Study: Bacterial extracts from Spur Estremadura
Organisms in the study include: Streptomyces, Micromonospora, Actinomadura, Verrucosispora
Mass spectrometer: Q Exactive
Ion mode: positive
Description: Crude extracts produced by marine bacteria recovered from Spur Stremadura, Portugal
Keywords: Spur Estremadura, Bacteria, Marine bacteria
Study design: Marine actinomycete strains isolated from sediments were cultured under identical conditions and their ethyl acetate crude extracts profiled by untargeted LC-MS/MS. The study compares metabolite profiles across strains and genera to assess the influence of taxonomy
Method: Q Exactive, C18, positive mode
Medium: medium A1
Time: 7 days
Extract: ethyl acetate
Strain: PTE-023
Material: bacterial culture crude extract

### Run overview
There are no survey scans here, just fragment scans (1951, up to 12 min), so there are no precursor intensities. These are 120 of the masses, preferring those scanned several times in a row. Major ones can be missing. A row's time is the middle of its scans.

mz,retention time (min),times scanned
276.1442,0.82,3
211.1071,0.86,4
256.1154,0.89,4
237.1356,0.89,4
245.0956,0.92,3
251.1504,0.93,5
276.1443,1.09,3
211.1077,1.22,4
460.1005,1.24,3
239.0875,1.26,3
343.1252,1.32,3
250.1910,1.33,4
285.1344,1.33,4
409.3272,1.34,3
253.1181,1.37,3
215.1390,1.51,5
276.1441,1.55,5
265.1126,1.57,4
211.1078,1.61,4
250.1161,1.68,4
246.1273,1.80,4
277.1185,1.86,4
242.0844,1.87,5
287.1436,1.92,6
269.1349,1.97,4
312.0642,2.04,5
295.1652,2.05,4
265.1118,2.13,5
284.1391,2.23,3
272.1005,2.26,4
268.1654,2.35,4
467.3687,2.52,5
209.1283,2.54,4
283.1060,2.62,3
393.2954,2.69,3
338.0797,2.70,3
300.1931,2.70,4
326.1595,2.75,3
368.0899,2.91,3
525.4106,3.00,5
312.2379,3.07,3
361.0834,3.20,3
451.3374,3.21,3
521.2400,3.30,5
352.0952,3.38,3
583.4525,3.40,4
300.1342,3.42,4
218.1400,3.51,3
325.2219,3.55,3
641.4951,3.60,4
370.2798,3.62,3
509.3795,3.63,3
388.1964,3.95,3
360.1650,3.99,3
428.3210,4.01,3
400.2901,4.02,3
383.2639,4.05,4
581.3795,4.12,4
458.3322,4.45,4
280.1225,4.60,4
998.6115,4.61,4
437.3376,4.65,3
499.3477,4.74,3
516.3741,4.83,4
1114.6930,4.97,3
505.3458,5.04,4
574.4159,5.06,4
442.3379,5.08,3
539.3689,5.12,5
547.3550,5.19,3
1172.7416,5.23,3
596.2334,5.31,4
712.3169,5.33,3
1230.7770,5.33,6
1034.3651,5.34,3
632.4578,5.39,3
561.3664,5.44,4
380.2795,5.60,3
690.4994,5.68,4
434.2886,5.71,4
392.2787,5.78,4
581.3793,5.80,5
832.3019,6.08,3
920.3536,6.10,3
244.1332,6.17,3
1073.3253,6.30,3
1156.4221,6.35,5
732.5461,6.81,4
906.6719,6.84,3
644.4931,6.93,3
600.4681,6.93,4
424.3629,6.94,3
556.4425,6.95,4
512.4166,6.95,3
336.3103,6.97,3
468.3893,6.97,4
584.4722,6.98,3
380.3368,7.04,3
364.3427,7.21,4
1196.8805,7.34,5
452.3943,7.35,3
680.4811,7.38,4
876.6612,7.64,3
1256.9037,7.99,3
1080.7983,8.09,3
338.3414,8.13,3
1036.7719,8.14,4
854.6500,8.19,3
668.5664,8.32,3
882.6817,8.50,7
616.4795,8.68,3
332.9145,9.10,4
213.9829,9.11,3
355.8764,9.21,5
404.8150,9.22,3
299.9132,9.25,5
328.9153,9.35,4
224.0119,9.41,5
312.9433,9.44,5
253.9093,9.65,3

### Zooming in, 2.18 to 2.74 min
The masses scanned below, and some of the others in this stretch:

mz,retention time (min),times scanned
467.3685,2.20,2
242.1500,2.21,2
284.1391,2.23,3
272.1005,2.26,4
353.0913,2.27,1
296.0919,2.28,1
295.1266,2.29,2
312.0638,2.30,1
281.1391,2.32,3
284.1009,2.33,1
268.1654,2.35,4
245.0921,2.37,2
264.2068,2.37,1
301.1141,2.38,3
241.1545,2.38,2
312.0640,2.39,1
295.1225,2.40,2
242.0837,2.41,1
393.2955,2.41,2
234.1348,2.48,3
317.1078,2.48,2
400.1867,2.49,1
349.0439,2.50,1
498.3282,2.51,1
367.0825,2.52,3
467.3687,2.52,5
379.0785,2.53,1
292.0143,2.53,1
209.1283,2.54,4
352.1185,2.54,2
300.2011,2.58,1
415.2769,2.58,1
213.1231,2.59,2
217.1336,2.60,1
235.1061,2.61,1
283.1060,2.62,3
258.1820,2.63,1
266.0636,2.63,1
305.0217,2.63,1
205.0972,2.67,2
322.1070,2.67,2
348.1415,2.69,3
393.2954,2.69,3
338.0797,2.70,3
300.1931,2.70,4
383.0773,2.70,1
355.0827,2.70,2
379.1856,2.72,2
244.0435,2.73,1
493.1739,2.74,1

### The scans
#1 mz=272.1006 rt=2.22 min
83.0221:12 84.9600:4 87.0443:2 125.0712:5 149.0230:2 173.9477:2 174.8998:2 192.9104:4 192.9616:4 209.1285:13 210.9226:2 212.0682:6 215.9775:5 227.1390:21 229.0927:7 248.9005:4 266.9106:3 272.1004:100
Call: Ion formula probably C12H15N3NaO3+.

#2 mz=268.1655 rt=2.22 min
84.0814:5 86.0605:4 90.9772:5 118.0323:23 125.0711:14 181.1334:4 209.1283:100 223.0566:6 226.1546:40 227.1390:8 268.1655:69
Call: C13H22N3O3+; most likely C13H21N3O3 as [M+H]+. No structure assigned. Confidence 0.92. Likely class: Carboxylic acids and derivatives.
Assigned peaks:
268.1655: precursor
227.1390: C11H19N2O3+ (loss of C2H3N)
226.1546: C11H20N3O2+ (loss of C2H2O)
209.1283: C11H17N2O2+ (loss of C2H5NO)
125.0711: C6H9N2O+ (loss of C7H13NO2)
84.0814: C5H10N+ (loss of C8H12N2O3)
Ranked candidates for C13H21N3O3 [M+H]+:
CC(=O)NCCCCC1NC(=O)C2CCCN2C1=O (in silico), p=21%
other, p=79%

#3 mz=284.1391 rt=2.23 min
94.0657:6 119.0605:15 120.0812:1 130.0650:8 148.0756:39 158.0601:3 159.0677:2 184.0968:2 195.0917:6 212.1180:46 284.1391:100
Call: The ion is C16H18N3O2+. Confidence 0.99.
Assigned peaks:
284.1391: precursor
212.1180: C13H14N3+ (loss of C3H4O2)
195.0917: C13H11N2+ (loss of C3H7NO2)
158.0601: C10H8NO+ (loss of C6H10N2O)
148.0756: C9H10NO+ (loss of C7H8N2O)
130.0650: C9H8N+ (loss of C7H10N2O2)
119.0605: C7H7N2+ (loss of C9H11NO2)
94.0657: C6H8N+ (loss of C10H10N2O2)

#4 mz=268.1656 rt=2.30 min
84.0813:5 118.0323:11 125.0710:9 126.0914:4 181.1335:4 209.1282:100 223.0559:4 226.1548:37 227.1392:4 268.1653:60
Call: C13H22N3O3+; most likely C13H21N3O3 as [M+H]+. No structure assigned. Confidence 0.94. Likely class: Carboxylic acids and derivatives.
Assigned peaks:
268.1653: precursor
226.1548: C11H20N3O2+ (loss of C2H2O)
209.1282: C11H17N2O2+ (loss of C2H5NO)
181.1335: C10H17N2O+ (loss of C3H5NO2)
125.0710: C6H9N2O+ (loss of C7H13NO2)
84.0813: C5H10N+ (loss of C8H12N2O3)
Ranked candidates for C13H21N3O3 [M+H]+:
CC(=O)NCCCCC1NC(=O)C2CCCN2C1=O (in silico), p=21%
other, p=79%

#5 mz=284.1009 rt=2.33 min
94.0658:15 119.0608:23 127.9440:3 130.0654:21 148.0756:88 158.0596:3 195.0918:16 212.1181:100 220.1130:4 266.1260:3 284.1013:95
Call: The ion is C13H15N3NaO3+. This ion alone may not settle the call. Confidence 0.94.
Assigned peaks:
284.1013: precursor
195.0918: C13H11N2+
148.0756: C9H10NO+ (loss of C4H5N2NaO2)
130.0654: C9H8N+ (loss of C4H7N2NaO3)
119.0608: C7H7N2+ (loss of C6H8NNaO3)
94.0658: C6H8N+ (loss of C7H7N2NaO3)

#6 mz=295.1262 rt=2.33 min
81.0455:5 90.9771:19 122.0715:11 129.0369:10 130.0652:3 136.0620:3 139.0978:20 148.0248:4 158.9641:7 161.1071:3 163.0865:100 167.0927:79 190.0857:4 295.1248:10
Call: The ion is C12H20N2NaO5+. This ion alone may not settle the call. Confidence 0.95.
Assigned peaks:
295.1248: precursor
190.0857: C11H12NO2+
163.0865: C9H11N2O+
148.0248: C4H6NO5+ (loss of C8H14NNa)
81.0455: C4H5N2+

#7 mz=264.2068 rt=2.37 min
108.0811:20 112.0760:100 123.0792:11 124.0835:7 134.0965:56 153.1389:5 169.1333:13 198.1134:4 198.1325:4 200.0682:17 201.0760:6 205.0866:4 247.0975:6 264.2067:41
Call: The ion is C15H26N3O+. Confidence 0.96.
Assigned peaks:
264.2067: precursor
169.1333: C9H17N2O+ (loss of C6H9N)
153.1389: C9H17N2+ (loss of C6H9NO)
134.0965: C9H12N+ (loss of C6H14N2O)
123.0792: C6H9N3+•
112.0760: C6H10NO+ (loss of C9H16N2)
108.0811: C7H10N+ (loss of C8H16N2O)

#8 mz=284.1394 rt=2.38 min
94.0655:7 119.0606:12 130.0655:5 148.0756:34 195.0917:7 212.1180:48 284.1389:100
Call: The ion is C16H18N3O2+. Confidence 0.99.
Assigned peaks:
284.1389: precursor
212.1180: C13H14N3+ (loss of C3H4O2)
195.0917: C13H11N2+ (loss of C3H7NO2)
148.0756: C9H10NO+ (loss of C7H8N2O)
130.0655: C9H8N+ (loss of C7H10N2O2)
119.0606: C7H7N2+ (loss of C9H11NO2)
94.0655: C6H8N+ (loss of C10H10N2O2)

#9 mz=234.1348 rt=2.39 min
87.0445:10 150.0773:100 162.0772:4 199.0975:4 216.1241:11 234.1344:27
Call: C11H16N5O+; most likely C11H15N5O as [M+H]+. No structure assigned. Confidence 0.98. Likely class: Imidazopyrimidines.
Assigned peaks:
234.1344: precursor
216.1241: C11H14N5+ (loss of H2O)
199.0975: C11H11N4+ (loss of H2O + NH3)
150.0773: C6H8N5+ (loss of C5H8O)

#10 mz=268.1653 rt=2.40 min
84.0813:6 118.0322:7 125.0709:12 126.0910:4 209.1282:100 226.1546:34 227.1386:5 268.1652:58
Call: C13H22N3O3+; most likely C13H21N3O3 as [M+H]+. No structure assigned. Confidence 0.94.
Assigned peaks:
268.1652: precursor
227.1386: C11H19N2O3+ (loss of C2H3N)
226.1546: C11H20N3O2+ (loss of C2H2O)
209.1282: C11H17N2O2+ (loss of C2H5NO)
125.0709: C6H9N2O+ (loss of C7H13NO2)
84.0813: C5H10N+ (loss of C8H12N2O3)
Ranked candidates for C13H21N3O3 [M+H]+:
CC(=O)NCCCCC1NC(=O)C2CCCN2C1=O (in silico), p=21%
other, p=79%

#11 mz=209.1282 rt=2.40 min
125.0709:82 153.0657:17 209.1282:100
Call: The ion is C11H17N2O2+. Confidence 0.97.
Assigned peaks:
209.1282: precursor
153.0657: C7H9N2O2+ (loss of C4H8)
125.0709: C6H9N2O+ (loss of C5H8O)

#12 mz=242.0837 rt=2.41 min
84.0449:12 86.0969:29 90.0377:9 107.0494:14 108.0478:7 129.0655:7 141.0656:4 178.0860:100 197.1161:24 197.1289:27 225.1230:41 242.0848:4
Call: C11H16NO3S+; most likely C11H15NO3S as [M+H]+. No structure assigned. Confidence 0.92.
Assigned peaks:
242.0848: precursor
178.0860: C10H12NO2+ (loss of CH4OS)
108.0478: C3H10NOS+ (loss of C8H6O2)
107.0494: C7H7O+ (loss of C4H9NO2S)
90.0377: C3H8NS+ (loss of C8H8O3)
86.0969: C5H12N+ (loss of C6H4O3S)
84.0449: C4H6NO+ (loss of C7H10O2S)
Ranked candidates for C11H15NO3S [M+H]+:
CS(=O)CCNC(=O)Cc1ccc(O)cc1 (in silico), p=16%
2-(3-hydroxyphenyl)-N-(2-methylsulfinylethyl)acetamide, CS(=O)CCNC(=O)Cc1cccc(O)c1, p=3%
other, p=81%

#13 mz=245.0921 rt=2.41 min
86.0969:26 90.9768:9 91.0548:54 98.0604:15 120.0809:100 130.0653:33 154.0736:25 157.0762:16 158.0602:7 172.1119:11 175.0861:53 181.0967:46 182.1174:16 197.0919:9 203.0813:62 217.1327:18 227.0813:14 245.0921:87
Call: Ion formula probably C13H13N2O3+. Confidence 0.86.
Assigned peaks:
245.0921: precursor
227.0813: C13H11N2O2+ (loss of H2O)
203.0813: C11H11N2O2+ (loss of C2H2O)
175.0861: C10H11N2O+ (loss of C3H2O2)
158.0602: C10H8NO+ (loss of C3H5NO2)
157.0762: C10H9N2+ (loss of C3H4O3)
154.0736: C7H10N2O2+•
130.0653: C9H8N+ (loss of C4H5NO3)
120.0809: C8H10N+ (loss of C5H3NO3)
98.0604: C5H8NO+ (loss of C8H5NO2)
91.0548: C7H7+ (loss of C6H6N2O3)
Ranked candidates:
O=C(O)CC1NC(=O)C(Cc2ccccc2)NC1=O as [M+H-H2O]+, p=25%
1-acetyl-3-benzylidenepiperazine-2,5-dione, CC(=O)N1CC(=O)NC(=Cc2ccccc2)C1=O as [M+H]+, p=4%
other, p=71%

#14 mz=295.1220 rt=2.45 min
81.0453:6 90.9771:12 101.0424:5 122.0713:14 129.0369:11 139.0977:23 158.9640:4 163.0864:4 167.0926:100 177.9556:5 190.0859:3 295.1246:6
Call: Fragments with one fitting formula: 139.0977 C6H11N4+, 122.0713 C6H8N3+, 81.0453 C4H5N2+. Candidate ion formulas, none certain: C13H19N4O2S+ 0.36.

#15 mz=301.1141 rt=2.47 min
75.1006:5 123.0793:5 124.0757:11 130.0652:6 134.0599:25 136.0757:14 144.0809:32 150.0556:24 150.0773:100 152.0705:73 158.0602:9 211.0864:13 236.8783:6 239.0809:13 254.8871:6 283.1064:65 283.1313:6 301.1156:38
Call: Fragments with one fitting formula: 144.0809 C10H10N+, 130.0652 C9H8N+.

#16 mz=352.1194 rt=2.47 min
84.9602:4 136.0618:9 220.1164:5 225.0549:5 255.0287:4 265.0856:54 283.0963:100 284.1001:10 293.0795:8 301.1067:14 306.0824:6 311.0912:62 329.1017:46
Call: Candidate ion formulas, none certain: C20H18NO5+ 0.22.

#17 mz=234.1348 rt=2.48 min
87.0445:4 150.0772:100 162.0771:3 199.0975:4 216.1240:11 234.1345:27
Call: C11H16N5O+; most likely C11H15N5O as [M+H]+. No structure assigned. Confidence 0.98. Likely class: Imidazopyrimidines.
Assigned peaks:
234.1345: precursor
216.1240: C11H14N5+ (loss of H2O)
199.0975: C11H11N4+ (loss of H2O + NH3)
150.0772: C6H8N5+ (loss of C5H8O)

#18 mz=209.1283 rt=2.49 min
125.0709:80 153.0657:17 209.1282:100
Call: The ion is C11H17N2O2+. Confidence 0.97.
Assigned peaks:
209.1282: precursor
153.0657: C7H9N2O2+ (loss of C4H8)
125.0709: C6H9N2O+ (loss of C5H8O)

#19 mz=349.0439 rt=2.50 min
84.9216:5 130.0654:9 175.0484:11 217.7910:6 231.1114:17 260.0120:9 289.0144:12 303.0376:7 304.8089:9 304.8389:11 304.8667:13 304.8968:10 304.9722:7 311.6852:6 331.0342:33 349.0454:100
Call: Losses from the precursor: H2O to 331.0342, CH2O2 to 303.0376. Fragments with one fitting formula: 130.0654 C9H8N+.

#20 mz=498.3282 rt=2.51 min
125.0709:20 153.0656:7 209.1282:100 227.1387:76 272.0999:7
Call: Not annotated.

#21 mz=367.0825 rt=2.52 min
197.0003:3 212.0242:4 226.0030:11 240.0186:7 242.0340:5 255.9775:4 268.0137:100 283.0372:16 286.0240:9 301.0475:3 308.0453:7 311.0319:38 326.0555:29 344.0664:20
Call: Probably not a sample metabolite as such: iron adduct ion, FeC16H23O6+. Confidence 0.82.

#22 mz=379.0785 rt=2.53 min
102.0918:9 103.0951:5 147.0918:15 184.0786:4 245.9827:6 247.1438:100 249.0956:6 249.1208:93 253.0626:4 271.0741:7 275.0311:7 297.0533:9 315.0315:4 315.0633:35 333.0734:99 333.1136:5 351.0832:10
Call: Losses from the precursor: CO to 351.0832, CH2O2 to 333.0734, CH2O2 + H2O to 315.0633. Fragments with one fitting formula: 147.0918 C9H11N2+, 102.0918 C5H12NO+.

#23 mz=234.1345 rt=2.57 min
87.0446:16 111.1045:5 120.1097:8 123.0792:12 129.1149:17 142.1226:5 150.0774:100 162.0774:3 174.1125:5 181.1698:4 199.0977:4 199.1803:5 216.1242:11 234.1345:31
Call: C11H16N5O+; most likely C11H15N5O as [M+H]+. No structure assigned. Confidence 0.93. Likely class: Imidazopyrimidines.
Assigned peaks:
234.1345: precursor
216.1242: C11H14N5+ (loss of H2O)
150.0774: C6H8N5+ (loss of C5H8O)
123.0792: C6H9N3+•

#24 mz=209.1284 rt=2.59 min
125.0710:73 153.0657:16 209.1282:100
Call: The ion is C11H17N2O2+. Confidence 0.97.
Assigned peaks:
209.1282: precursor
153.0657: C7H9N2O2+ (loss of C4H8)
125.0710: C6H9N2O+ (loss of C5H8O)

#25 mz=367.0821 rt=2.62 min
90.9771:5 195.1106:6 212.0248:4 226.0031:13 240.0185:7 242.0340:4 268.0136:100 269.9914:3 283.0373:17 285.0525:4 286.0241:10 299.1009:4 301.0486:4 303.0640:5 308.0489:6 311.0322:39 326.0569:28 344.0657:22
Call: Probably not a sample metabolite as such: iron adduct ion, FeC16H23O6+. Confidence 0.82.

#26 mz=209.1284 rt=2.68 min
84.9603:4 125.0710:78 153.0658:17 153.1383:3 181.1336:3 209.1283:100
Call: The ion is C11H17N2O2+. Confidence 0.97.
Assigned peaks:
209.1283: precursor
181.1336: C10H17N2O+ (loss of CO)
153.0658: C7H9N2O2+ (loss of C4H8)
125.0710: C6H9N2O+ (loss of C5H8O)

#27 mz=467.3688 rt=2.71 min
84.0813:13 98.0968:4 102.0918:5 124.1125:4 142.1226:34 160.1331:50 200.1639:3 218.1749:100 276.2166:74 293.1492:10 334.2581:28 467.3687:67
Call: Fragments with one fitting formula: 102.0918 C5H12NO+, 84.0813 C5H10N+. Candidate ion formulas, none certain: C23H51N2O7+ 0.09.

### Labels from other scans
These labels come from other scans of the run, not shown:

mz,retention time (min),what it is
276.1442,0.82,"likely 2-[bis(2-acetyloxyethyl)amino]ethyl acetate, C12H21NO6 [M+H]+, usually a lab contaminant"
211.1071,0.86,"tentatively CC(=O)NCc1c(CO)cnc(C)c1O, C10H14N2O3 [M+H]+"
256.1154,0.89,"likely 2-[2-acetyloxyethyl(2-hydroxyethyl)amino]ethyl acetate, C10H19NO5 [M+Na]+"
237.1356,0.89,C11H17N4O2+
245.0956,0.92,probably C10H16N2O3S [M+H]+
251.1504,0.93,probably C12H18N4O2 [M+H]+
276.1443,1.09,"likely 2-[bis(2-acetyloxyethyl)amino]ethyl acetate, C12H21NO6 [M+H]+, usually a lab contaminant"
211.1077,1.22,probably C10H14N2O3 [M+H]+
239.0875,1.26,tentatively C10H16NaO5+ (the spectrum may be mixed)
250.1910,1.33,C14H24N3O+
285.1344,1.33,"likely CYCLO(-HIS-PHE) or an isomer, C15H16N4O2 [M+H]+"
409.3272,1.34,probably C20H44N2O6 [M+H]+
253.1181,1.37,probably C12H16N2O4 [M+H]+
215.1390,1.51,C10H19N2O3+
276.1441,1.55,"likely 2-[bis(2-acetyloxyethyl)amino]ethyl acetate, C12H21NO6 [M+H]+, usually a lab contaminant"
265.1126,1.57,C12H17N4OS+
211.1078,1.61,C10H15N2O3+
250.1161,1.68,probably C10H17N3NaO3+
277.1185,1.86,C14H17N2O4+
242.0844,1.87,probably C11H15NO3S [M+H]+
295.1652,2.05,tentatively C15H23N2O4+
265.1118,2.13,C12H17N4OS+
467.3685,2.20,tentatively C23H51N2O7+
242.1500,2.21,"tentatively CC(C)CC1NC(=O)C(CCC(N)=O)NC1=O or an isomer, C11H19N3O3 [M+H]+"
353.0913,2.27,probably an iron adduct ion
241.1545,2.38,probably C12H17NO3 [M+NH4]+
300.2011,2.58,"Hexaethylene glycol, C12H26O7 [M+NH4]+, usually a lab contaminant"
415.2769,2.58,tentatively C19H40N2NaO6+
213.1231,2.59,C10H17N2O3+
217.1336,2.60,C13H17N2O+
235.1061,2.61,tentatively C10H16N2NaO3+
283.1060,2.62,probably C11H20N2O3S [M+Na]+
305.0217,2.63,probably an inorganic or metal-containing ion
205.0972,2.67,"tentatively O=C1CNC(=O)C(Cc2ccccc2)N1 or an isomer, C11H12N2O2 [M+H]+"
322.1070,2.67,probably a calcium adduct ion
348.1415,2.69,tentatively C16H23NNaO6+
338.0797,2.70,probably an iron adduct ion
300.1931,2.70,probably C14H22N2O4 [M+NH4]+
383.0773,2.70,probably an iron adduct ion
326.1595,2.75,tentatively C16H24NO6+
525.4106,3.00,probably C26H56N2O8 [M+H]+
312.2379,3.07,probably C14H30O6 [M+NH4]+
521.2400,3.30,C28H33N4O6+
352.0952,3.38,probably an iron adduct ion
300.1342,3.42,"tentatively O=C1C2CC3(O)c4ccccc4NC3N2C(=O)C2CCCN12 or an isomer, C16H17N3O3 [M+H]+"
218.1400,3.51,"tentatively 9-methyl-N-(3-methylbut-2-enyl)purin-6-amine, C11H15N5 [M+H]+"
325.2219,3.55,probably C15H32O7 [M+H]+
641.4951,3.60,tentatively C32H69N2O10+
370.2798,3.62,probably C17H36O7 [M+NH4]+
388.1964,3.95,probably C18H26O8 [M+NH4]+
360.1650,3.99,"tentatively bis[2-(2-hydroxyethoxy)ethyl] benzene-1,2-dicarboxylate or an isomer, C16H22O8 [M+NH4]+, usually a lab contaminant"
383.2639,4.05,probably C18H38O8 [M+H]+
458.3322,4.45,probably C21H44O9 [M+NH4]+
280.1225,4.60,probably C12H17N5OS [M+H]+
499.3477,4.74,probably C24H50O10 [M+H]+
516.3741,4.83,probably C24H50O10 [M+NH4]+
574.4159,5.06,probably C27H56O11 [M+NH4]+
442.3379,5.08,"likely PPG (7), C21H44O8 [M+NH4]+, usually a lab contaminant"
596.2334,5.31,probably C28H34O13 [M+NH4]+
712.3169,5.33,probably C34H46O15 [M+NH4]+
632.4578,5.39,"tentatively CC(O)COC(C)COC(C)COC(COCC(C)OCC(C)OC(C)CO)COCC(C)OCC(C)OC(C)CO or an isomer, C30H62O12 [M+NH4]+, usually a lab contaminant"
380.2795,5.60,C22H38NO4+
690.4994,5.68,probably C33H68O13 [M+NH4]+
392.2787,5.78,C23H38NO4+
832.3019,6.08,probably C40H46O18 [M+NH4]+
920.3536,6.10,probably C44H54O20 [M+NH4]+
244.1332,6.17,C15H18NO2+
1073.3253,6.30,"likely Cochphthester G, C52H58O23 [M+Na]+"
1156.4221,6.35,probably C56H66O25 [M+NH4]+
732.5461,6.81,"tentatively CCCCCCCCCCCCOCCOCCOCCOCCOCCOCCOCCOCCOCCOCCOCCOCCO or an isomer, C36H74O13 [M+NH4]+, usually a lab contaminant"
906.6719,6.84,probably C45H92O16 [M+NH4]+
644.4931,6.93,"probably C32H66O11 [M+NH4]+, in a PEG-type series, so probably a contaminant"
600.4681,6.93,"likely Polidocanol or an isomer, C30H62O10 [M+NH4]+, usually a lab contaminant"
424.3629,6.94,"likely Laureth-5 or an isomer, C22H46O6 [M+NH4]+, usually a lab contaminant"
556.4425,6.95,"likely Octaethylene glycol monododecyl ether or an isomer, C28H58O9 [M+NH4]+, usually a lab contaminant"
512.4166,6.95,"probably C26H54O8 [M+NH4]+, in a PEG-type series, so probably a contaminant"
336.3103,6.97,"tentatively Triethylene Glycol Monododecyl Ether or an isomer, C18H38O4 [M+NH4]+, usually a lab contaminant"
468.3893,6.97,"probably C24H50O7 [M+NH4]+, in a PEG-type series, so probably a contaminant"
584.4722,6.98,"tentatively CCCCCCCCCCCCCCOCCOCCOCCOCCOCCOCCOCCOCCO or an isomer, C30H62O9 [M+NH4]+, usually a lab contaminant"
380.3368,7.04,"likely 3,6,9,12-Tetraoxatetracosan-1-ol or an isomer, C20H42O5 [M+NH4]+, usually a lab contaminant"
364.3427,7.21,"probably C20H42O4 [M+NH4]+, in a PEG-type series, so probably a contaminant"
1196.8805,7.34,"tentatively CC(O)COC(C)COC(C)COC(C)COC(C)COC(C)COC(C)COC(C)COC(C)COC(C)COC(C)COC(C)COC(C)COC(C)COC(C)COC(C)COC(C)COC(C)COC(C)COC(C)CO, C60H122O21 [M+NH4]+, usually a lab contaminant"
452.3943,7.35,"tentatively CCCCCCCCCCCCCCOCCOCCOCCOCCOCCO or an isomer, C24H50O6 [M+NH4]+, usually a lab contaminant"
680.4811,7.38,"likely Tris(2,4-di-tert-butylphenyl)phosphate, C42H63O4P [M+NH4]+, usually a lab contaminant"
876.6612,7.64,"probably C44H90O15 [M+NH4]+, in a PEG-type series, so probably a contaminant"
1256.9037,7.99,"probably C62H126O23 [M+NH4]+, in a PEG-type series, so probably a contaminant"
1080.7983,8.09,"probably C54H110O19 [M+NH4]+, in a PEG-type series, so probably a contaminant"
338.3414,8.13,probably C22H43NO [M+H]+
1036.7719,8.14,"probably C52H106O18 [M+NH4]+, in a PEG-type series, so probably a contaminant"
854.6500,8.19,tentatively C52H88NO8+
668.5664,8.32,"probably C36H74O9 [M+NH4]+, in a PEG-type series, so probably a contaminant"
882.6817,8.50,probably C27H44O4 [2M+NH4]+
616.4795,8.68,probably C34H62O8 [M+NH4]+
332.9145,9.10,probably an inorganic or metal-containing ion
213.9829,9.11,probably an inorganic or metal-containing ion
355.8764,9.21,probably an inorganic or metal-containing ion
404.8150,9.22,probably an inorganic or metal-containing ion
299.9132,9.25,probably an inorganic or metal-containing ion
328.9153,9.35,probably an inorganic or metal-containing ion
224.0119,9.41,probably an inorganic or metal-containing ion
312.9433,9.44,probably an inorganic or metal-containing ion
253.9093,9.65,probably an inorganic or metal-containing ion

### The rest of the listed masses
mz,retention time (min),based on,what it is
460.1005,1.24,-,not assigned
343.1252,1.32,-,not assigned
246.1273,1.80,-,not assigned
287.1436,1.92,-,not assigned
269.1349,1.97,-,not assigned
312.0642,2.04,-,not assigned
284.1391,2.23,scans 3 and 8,C16H18N3O2+
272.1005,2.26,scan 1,tentatively C12H15N3NaO3+
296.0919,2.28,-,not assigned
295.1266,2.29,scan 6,probably C12H20N2NaO5+
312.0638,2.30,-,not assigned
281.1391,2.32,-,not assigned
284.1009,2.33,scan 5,probably C13H15N3NaO3+
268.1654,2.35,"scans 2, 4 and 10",probably C13H21N3O3 [M+H]+
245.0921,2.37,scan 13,tentatively C13H13N2O3+
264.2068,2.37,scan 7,C15H26N3O+
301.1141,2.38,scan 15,not assigned
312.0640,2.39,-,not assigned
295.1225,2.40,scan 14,not assigned
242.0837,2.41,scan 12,probably C11H15NO3S [M+H]+
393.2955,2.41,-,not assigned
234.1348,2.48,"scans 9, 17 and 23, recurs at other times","probably C11H15N5O [M+H]+ (perhaps background, or a peak's tail)"
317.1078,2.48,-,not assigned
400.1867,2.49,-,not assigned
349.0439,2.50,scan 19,not assigned
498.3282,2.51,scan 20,not assigned
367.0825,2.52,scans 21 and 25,probably an iron adduct ion
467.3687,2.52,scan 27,not assigned
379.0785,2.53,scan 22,not assigned
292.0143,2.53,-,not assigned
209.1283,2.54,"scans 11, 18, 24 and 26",C11H17N2O2+
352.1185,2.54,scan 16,not assigned
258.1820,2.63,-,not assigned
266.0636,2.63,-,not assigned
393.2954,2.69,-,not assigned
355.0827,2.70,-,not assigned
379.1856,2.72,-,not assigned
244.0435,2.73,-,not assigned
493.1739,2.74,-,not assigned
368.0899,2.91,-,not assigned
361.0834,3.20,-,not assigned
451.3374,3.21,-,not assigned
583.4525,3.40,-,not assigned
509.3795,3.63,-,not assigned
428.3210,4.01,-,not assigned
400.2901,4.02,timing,probably [M+NH4]+ of the molecule that gives 383.2639 (C18H38O8)
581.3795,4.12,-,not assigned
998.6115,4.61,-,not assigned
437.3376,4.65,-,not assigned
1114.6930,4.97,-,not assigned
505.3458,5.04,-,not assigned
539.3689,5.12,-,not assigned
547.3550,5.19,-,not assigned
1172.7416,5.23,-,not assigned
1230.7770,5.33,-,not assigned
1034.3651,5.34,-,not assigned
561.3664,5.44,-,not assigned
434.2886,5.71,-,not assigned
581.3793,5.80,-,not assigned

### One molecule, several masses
- At 4.05 min, 2 masses probably come from one molecule, C18H38O8: 383.2639 [M+H]+ and 400.2901 [M+NH4]+.